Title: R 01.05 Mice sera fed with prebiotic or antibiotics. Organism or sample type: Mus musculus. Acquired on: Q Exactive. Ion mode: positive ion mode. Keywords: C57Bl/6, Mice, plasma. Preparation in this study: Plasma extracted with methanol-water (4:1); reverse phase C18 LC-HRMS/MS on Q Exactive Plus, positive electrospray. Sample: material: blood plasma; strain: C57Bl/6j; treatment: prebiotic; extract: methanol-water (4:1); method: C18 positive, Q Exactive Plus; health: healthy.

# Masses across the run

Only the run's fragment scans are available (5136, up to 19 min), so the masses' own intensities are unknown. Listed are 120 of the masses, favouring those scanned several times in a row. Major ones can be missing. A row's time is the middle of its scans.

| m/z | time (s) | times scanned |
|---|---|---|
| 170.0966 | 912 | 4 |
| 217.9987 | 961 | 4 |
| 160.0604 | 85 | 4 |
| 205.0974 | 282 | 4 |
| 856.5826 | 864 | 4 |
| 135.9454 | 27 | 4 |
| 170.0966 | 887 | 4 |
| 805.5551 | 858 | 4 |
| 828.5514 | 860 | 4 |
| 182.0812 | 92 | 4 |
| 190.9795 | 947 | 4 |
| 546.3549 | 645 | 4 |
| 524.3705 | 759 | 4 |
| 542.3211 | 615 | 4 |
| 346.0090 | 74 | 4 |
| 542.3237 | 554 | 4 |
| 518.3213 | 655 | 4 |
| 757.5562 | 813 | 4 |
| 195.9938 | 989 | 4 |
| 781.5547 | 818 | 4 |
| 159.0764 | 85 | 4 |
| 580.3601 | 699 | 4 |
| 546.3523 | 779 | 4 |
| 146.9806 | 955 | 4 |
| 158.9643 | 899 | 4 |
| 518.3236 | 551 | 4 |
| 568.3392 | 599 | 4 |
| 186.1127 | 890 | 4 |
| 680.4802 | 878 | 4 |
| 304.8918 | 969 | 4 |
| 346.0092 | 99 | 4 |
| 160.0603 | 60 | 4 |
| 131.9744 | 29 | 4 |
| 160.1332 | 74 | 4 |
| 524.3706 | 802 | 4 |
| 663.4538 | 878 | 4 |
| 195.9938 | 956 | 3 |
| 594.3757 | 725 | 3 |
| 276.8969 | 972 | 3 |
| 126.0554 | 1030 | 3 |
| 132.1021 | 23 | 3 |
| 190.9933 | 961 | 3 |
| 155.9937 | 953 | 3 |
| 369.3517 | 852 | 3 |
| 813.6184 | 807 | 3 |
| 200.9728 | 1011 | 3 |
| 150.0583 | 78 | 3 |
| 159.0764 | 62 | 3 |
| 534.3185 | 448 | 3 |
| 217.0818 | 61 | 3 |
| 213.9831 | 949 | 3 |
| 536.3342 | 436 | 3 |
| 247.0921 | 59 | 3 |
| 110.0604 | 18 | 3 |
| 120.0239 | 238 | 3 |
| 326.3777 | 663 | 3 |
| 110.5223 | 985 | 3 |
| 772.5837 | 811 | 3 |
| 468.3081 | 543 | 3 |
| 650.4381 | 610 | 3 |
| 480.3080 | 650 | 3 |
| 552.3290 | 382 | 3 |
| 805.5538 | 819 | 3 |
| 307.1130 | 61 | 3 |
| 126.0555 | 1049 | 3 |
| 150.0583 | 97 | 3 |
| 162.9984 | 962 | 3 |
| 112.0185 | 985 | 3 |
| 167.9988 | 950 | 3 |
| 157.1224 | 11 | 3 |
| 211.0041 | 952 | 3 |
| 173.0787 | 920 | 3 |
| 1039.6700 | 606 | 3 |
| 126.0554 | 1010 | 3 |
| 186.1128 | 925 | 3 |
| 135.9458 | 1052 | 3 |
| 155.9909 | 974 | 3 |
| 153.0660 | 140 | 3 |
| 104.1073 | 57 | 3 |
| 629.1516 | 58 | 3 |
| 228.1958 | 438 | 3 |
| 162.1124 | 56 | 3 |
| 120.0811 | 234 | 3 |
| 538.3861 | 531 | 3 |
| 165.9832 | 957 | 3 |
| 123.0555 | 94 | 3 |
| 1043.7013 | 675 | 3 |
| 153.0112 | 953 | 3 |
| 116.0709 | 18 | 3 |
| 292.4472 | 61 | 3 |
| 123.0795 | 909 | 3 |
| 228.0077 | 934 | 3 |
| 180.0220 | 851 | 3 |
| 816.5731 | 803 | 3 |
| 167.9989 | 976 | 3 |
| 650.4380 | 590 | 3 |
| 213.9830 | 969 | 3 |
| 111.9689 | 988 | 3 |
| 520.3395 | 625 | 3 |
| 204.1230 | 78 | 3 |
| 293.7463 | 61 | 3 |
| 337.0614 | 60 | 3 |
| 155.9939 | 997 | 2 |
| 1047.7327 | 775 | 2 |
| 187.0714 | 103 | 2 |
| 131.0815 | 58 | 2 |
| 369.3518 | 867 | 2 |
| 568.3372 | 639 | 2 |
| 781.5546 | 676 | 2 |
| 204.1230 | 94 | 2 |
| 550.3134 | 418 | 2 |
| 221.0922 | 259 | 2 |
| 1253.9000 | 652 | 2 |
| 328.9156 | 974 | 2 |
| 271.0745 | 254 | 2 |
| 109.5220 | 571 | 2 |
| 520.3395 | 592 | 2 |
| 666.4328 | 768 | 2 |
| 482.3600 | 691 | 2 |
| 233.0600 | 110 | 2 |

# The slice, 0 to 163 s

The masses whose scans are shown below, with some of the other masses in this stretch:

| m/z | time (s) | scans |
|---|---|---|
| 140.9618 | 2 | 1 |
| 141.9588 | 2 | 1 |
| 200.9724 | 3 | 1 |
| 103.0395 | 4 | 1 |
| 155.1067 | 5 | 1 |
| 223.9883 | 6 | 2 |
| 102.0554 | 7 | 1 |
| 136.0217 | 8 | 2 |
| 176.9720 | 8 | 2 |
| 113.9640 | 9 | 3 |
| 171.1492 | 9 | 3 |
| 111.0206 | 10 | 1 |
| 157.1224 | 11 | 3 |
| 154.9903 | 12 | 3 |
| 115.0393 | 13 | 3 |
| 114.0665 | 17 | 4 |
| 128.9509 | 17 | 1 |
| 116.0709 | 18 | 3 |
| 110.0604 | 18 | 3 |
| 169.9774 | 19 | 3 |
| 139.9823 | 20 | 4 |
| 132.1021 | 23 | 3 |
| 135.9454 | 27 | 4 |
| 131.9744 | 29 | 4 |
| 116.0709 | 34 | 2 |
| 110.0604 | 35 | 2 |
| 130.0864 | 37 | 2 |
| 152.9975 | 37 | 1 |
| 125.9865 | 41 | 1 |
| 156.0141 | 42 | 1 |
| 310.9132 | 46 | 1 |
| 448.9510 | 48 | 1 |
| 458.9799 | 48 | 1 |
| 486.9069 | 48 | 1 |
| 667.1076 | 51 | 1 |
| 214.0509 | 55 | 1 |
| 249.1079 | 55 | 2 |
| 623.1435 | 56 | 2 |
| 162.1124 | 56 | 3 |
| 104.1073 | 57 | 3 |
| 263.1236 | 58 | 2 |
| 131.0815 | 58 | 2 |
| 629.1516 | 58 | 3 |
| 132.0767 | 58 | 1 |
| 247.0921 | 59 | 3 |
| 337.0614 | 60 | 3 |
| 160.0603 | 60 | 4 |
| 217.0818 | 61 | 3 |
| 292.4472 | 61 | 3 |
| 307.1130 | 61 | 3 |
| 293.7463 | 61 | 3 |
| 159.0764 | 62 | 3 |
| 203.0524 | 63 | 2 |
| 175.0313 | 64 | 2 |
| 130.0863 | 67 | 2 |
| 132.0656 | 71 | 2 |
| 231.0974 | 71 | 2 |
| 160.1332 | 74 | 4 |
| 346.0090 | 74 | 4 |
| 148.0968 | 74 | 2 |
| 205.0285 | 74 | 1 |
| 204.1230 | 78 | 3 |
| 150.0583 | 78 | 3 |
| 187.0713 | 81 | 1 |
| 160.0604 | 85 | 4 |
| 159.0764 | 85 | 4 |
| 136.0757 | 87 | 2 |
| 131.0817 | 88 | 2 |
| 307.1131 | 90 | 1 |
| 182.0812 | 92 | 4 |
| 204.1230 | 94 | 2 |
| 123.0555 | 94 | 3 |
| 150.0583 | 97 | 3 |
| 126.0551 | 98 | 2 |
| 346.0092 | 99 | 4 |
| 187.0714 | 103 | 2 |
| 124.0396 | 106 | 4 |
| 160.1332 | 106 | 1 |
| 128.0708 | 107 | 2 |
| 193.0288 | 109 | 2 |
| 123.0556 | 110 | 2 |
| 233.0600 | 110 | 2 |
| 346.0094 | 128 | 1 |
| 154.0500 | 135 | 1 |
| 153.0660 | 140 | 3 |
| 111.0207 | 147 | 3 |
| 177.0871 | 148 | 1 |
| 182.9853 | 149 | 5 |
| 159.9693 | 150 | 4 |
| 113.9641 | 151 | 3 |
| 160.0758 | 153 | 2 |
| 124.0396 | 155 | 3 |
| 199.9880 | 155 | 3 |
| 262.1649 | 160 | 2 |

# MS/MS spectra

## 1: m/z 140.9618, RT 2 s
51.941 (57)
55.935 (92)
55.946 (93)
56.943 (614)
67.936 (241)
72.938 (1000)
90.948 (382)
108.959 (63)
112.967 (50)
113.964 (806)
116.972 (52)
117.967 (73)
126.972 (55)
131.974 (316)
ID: Likely inorganic or metal-containing ion.

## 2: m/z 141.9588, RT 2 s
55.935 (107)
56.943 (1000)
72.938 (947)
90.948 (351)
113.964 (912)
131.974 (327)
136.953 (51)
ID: Likely inorganic or metal-containing ion.

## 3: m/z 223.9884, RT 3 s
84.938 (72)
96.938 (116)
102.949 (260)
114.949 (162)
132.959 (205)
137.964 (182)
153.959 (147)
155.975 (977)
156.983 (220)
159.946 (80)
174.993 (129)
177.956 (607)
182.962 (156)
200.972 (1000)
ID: Likely inorganic or metal-containing ion.

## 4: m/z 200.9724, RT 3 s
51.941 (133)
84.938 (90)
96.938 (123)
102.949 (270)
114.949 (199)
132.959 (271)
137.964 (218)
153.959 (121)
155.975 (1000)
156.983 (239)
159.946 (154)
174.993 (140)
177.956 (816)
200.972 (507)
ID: Likely inorganic or metal-containing ion.

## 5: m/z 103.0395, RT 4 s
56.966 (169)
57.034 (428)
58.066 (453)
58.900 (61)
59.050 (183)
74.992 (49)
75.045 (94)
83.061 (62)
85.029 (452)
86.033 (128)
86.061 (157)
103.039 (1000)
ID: Tentative composition C4H7O3+.
Peak formulas, by exact mass:
103.039: C4H7O3+ (precursor)
85.029: C4H5O2+ (loss of H2O)
75.045: C3H7O2+ (loss of CO)
59.050: C3H7O+ (loss of CO2)
57.034: C3H5O+ (loss of CH2O2)

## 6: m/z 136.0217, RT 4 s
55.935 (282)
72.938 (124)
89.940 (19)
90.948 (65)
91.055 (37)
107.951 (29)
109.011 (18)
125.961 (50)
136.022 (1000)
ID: Likely inorganic or metal-containing ion.

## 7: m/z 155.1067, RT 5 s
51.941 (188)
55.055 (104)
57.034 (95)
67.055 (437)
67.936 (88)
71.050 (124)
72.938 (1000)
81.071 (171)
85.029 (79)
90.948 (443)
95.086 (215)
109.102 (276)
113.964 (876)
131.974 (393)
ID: Ion C9H15O2+, likely [M+H]+ of C9H14O2; structure open. Some main peaks are unassigned, so the spectrum may be mixed.

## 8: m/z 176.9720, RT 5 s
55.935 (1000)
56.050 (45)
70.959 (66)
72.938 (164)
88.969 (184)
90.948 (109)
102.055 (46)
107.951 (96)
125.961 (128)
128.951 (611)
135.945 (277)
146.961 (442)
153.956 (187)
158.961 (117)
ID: Likely inorganic or metal-containing ion.

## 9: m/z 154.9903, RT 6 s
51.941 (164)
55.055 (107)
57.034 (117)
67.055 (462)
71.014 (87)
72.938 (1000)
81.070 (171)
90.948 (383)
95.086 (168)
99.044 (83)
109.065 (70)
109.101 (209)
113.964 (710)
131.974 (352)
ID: Reads as iron adduct ion (FeC4H7N2O+).

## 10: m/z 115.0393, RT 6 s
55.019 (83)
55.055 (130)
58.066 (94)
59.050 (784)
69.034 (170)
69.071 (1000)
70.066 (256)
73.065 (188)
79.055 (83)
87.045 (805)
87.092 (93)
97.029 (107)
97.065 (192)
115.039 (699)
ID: Neutral losses: H2O to 97.029, CO to 87.045, CH2O2 to 69.034. By mass alone: 97.029 C5H5O2+, 87.045 C4H7O2+, 69.034 C4H5O+, 59.050 C3H7O+, 55.055 C4H7+, 55.019 C3H3O+.

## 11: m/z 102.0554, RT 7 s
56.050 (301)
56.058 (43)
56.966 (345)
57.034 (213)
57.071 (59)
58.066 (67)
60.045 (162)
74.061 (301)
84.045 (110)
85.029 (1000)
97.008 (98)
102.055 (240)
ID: Ion C4H8NO2+, likely [M+H]+ of C4H7NO2; structure open.
Peak formulas, by exact mass:
102.055: C4H8NO2+ (precursor)
85.029: C4H5O2+ (loss of NH3)
84.045: C4H6NO+ (loss of H2O)
74.061: C3H8NO+ (loss of CO)
60.045: C2H6NO+ (loss of C2H2O)
58.066: C3H8N+ (loss of CO2)
57.034: C3H5O+ (loss of CH3NO)
56.050: C3H6N+ (loss of CH2O2)
Structure candidates for C4H7NO2 [M+H]+, most likely first:
Acetoacetamide, CC(=O)CC(N)=O (0.27)
something else (0.73)

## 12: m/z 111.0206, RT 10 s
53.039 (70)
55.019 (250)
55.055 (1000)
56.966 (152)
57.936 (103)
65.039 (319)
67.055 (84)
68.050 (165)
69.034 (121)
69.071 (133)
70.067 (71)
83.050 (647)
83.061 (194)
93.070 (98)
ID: By mass alone: 55.019 C3H3O+.

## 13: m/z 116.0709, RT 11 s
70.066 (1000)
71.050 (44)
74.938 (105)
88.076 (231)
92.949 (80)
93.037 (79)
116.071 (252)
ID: [M+H]+ of C5H9NO2; probably Proline, O=C(O)C1CCCN1 or a near isomer.
Peak formulas, by exact mass:
116.071: C5H10NO2+ (precursor)
88.076: C4H10NO+ (loss of CO)
71.050: C4H7O+ (loss of CH3NO)
70.066: C4H8N+ (loss of CH2O2)
Structure candidates for C5H9NO2 [M+H]+, most likely first:
Proline, O=C(O)C1CCCN1 (0.36)
something else (0.64)

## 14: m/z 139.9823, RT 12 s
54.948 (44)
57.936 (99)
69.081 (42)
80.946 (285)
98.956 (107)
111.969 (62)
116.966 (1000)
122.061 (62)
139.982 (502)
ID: Likely inorganic or metal-containing ion.

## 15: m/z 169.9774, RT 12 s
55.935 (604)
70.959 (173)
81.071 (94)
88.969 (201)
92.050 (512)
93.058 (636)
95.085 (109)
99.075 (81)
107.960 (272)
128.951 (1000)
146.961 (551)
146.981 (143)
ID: Likely inorganic or metal-containing ion.

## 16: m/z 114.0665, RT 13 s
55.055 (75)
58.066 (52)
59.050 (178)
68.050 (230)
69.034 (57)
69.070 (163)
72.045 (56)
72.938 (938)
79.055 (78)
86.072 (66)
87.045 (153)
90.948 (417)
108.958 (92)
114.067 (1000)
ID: Tentative composition C4H8N3O+.

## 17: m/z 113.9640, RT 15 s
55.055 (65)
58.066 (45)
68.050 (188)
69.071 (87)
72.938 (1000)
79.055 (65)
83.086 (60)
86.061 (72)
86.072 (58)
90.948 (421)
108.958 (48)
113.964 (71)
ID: Reads as iron adduct ion (FeC2H4NO+).

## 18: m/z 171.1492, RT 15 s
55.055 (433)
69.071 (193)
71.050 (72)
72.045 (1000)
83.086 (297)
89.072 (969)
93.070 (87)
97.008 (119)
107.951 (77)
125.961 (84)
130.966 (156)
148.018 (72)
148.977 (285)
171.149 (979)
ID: Ion C9H19N2O+, likely [M+H]+ of C9H18N2O; structure open.
Peak formulas, by exact mass:
171.149: C9H19N2O+ (precursor)
93.070: C7H9+
89.072: C3H9N2O+ (loss of C6H10)
83.086: C6H11+ (loss of C3H8N2O)
72.045: C3H6NO+ (loss of C6H13N)
71.050: C4H7O+ (loss of C5H12N2)
69.071: C5H9+ (loss of C4H10N2O)
55.055: C4H7+ (loss of C5H12N2O)
Structure candidates for C9H18N2O [M+H]+, most likely first:
3-Cyclohexyl-1,1-dimethylurea, CN(C)C(=O)NC1CCCCC1 (0.36)
something else (0.64)

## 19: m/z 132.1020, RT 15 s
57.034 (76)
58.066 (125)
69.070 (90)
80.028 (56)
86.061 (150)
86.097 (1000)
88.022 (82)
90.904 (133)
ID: [M+H]+ of C6H13NO2; a weak lead is Leucine, CC(C)CC(N)C(=O)O or something close to it. Likely class: Carboxylic acids and derivatives.
Peak formulas, by exact mass:
86.097: C5H12N+ (loss of CH2O2)
86.061: C4H8NO+ (loss of C2H6O)
69.070: C5H9+ (loss of CH5NO2)
58.066: C3H8N+ (loss of C3H6O2)
57.034: C3H5O+ (loss of C3H9NO)

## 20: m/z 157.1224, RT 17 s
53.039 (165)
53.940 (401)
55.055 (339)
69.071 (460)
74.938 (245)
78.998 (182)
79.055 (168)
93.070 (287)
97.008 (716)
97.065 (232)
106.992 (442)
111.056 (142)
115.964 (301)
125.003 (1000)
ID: Ion C9H17O2+, likely [M+H]+ of C9H16O2; structure open. Some main peaks are unassigned, so the spectrum may be mixed.

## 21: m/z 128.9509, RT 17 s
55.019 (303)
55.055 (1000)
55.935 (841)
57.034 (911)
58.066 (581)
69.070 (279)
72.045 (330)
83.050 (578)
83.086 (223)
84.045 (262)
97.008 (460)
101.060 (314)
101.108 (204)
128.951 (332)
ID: Tentative composition C2H3Cl2O2+. The call may need more than this one scan. Some main peaks are unassigned, so the spectrum may be mixed.

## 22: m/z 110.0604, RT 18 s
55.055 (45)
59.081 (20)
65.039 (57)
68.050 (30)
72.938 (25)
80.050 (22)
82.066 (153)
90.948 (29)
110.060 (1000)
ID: Tentative composition C6H8NO+.
Peak formulas, by exact mass:
110.060: C6H8NO+ (precursor)
82.066: C5H8N+ (loss of CO)
80.050: C5H6N+ (loss of CH2O)
68.050: C4H6N+ (loss of C2H2O)
65.039: C5H5+ (loss of CH3NO)
55.055: C4H7+ (loss of C2HNO)

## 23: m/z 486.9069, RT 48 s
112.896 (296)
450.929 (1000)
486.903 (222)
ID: Likely inorganic or metal-containing ion.

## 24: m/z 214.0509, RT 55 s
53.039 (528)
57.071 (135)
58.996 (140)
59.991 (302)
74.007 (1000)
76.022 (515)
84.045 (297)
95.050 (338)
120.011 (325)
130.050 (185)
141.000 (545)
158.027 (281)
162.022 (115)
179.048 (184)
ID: Not annotated.

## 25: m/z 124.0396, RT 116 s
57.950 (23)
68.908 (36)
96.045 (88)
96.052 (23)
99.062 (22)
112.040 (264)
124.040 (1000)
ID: Tentative composition C6H6NO2+.
Peak formulas, by exact mass:
124.040: C6H6NO2+ (precursor)
96.045: C5H6NO+ (loss of CO)

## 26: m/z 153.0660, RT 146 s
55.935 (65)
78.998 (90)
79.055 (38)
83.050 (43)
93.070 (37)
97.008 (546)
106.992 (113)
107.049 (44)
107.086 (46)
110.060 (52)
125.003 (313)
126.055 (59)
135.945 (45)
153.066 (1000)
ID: Composition C7H9N2O2+; not identified further.

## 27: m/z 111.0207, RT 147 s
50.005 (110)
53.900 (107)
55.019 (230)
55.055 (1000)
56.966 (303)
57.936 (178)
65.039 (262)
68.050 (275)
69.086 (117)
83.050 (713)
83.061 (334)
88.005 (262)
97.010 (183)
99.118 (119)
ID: By mass alone: 55.019 C3H3O+.

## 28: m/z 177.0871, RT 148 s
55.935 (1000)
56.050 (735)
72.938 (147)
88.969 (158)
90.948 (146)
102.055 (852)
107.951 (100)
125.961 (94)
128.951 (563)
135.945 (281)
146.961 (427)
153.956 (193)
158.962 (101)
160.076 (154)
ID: Composition C6H13N2O4+; not identified further. Some main peaks are unassigned, so the spectrum may be mixed.

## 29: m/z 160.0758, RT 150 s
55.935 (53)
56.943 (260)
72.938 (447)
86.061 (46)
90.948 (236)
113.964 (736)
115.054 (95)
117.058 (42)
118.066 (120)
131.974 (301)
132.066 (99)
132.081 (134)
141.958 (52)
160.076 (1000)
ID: Composition C10H10NO+; not identified further. This scan alone may not settle the call. Some main peaks are unassigned, so the spectrum may be mixed.

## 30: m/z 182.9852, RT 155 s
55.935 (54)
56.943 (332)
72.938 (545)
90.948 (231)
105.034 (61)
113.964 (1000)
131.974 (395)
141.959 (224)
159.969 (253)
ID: Likely inorganic or metal-containing ion.

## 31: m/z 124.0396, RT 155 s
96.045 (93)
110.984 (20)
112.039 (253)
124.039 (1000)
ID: Tentative composition C6H6NO2+.
Peak formulas, by exact mass:
124.039: C6H6NO2+ (precursor)
96.045: C5H6NO+ (loss of CO)

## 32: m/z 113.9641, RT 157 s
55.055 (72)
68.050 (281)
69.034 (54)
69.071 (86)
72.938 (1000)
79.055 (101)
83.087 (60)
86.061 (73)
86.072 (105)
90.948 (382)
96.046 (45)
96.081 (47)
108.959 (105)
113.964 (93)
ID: Reads as iron adduct ion (FeC2H4NO+).

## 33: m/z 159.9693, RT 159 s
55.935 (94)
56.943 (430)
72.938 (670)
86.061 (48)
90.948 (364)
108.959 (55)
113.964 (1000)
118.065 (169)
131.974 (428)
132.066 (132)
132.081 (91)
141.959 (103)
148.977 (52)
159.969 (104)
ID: Likely inorganic or metal-containing ion.

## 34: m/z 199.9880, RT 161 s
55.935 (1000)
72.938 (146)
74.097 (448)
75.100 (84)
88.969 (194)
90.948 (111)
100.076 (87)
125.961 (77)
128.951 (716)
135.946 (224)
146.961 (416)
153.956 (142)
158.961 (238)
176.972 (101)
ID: Likely inorganic or metal-containing ion.

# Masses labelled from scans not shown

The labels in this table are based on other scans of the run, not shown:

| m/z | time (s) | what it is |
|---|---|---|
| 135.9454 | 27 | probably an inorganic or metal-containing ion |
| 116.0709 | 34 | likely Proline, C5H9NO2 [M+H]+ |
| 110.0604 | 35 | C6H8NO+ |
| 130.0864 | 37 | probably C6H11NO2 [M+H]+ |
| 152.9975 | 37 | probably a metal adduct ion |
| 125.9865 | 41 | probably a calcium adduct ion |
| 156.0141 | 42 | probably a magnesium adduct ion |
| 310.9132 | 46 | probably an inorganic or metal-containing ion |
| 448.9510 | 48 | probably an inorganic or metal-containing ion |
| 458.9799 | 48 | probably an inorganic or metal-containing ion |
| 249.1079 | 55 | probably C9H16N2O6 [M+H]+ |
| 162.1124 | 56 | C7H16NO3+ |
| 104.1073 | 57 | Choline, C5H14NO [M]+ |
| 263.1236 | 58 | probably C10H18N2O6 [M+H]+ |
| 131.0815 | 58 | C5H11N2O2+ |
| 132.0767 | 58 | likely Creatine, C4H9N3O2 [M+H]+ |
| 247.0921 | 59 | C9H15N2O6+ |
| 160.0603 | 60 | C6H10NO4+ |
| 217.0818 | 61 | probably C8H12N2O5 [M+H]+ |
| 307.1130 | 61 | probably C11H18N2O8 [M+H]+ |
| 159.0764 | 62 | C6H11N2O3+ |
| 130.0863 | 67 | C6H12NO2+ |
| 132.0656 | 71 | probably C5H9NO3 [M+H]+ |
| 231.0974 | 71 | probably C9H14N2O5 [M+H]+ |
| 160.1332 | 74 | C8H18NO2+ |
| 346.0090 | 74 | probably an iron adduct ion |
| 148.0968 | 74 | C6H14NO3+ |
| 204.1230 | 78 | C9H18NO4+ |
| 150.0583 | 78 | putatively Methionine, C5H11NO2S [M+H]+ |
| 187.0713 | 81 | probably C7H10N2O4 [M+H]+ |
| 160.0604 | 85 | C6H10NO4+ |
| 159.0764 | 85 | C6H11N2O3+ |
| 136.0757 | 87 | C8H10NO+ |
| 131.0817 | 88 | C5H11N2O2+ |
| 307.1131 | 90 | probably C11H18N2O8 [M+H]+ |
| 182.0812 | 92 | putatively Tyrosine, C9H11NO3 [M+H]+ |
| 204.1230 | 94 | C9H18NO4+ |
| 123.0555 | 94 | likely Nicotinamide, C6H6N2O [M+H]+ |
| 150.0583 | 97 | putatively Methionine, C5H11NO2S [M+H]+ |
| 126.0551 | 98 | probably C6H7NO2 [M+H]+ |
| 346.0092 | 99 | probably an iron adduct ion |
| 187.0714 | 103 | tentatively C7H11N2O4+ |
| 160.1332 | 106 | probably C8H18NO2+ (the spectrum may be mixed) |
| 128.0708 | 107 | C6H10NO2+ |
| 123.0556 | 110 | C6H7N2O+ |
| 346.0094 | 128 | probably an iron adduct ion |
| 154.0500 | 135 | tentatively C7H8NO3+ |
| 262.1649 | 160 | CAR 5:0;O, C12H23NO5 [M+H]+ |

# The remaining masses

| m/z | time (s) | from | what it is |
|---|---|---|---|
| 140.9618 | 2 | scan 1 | probably an inorganic or metal-containing ion |
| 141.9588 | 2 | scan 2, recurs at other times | probably an inorganic or metal-containing ion (perhaps background, or a peak's tail) |
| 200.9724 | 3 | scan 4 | probably an inorganic or metal-containing ion |
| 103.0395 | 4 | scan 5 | tentatively C4H7O3+ |
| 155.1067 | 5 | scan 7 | probably C9H14O2 [M+H]+ (the spectrum may be mixed) |
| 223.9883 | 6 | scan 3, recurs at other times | probably an inorganic or metal-containing ion (perhaps background, or a peak's tail) |
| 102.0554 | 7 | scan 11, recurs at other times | probably C4H7NO2 [M+H]+ (perhaps background, or a peak's tail) |
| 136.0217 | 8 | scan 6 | probably an inorganic or metal-containing ion |
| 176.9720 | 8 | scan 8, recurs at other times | probably an inorganic or metal-containing ion (perhaps background, or a peak's tail) |
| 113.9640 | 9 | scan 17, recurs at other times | probably an iron adduct ion (perhaps background, or a peak's tail) |
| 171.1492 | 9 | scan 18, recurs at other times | probably C9H18N2O [M+H]+ (perhaps background, or a peak's tail) |
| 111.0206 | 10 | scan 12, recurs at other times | unknown (perhaps background, or a peak's tail) |
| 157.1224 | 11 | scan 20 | probably C9H16O2 [M+H]+ (the spectrum may be mixed) |
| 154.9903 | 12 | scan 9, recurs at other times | probably an iron adduct ion (perhaps background, or a peak's tail) |
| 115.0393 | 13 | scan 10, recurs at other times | unknown (perhaps background, or a peak's tail) |
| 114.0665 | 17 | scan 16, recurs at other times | tentatively C4H8N3O+ (perhaps background, or a peak's tail) |
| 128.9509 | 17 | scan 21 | tentatively C2H3Cl2O2+ (the spectrum may be mixed) |
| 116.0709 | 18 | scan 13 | likely Proline or an isomer, C5H9NO2 [M+H]+ |
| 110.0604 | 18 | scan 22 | tentatively C6H8NO+ |
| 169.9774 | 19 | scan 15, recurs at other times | probably an inorganic or metal-containing ion (perhaps background, or a peak's tail) |
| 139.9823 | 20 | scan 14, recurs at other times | probably an inorganic or metal-containing ion (perhaps background, or a peak's tail) |
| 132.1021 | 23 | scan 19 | tentatively Leucine or an isomer, C6H13NO2 [M+H]+ |
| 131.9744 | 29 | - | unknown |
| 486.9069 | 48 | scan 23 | probably an inorganic or metal-containing ion |
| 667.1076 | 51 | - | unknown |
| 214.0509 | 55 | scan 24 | unknown |
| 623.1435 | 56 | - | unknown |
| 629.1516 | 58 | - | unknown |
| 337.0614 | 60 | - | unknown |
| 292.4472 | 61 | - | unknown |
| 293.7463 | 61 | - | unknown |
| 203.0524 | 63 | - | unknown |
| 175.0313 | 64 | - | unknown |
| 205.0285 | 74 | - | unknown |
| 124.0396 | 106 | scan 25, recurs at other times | tentatively C6H6NO2+ (perhaps background, or a peak's tail) |
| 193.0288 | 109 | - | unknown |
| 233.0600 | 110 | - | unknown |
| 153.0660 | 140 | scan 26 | probably C7H9N2O2+ |
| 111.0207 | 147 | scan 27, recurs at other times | unknown (perhaps background, or a peak's tail) |
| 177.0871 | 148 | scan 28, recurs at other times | probably C6H13N2O4+ (the spectrum may be mixed) (perhaps background, or a peak's tail) |
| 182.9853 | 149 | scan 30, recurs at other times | probably an inorganic or metal-containing ion (perhaps background, or a peak's tail) |
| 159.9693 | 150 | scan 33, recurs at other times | probably an inorganic or metal-containing ion (perhaps background, or a peak's tail) |
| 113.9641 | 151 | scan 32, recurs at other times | probably an iron adduct ion (perhaps background, or a peak's tail) |
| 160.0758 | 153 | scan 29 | probably C10H10NO+ (the spectrum may be mixed) |
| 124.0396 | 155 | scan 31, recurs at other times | tentatively C6H6NO2+ (perhaps background, or a peak's tail) |
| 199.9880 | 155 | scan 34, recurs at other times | probably an inorganic or metal-containing ion (perhaps background, or a peak's tail) |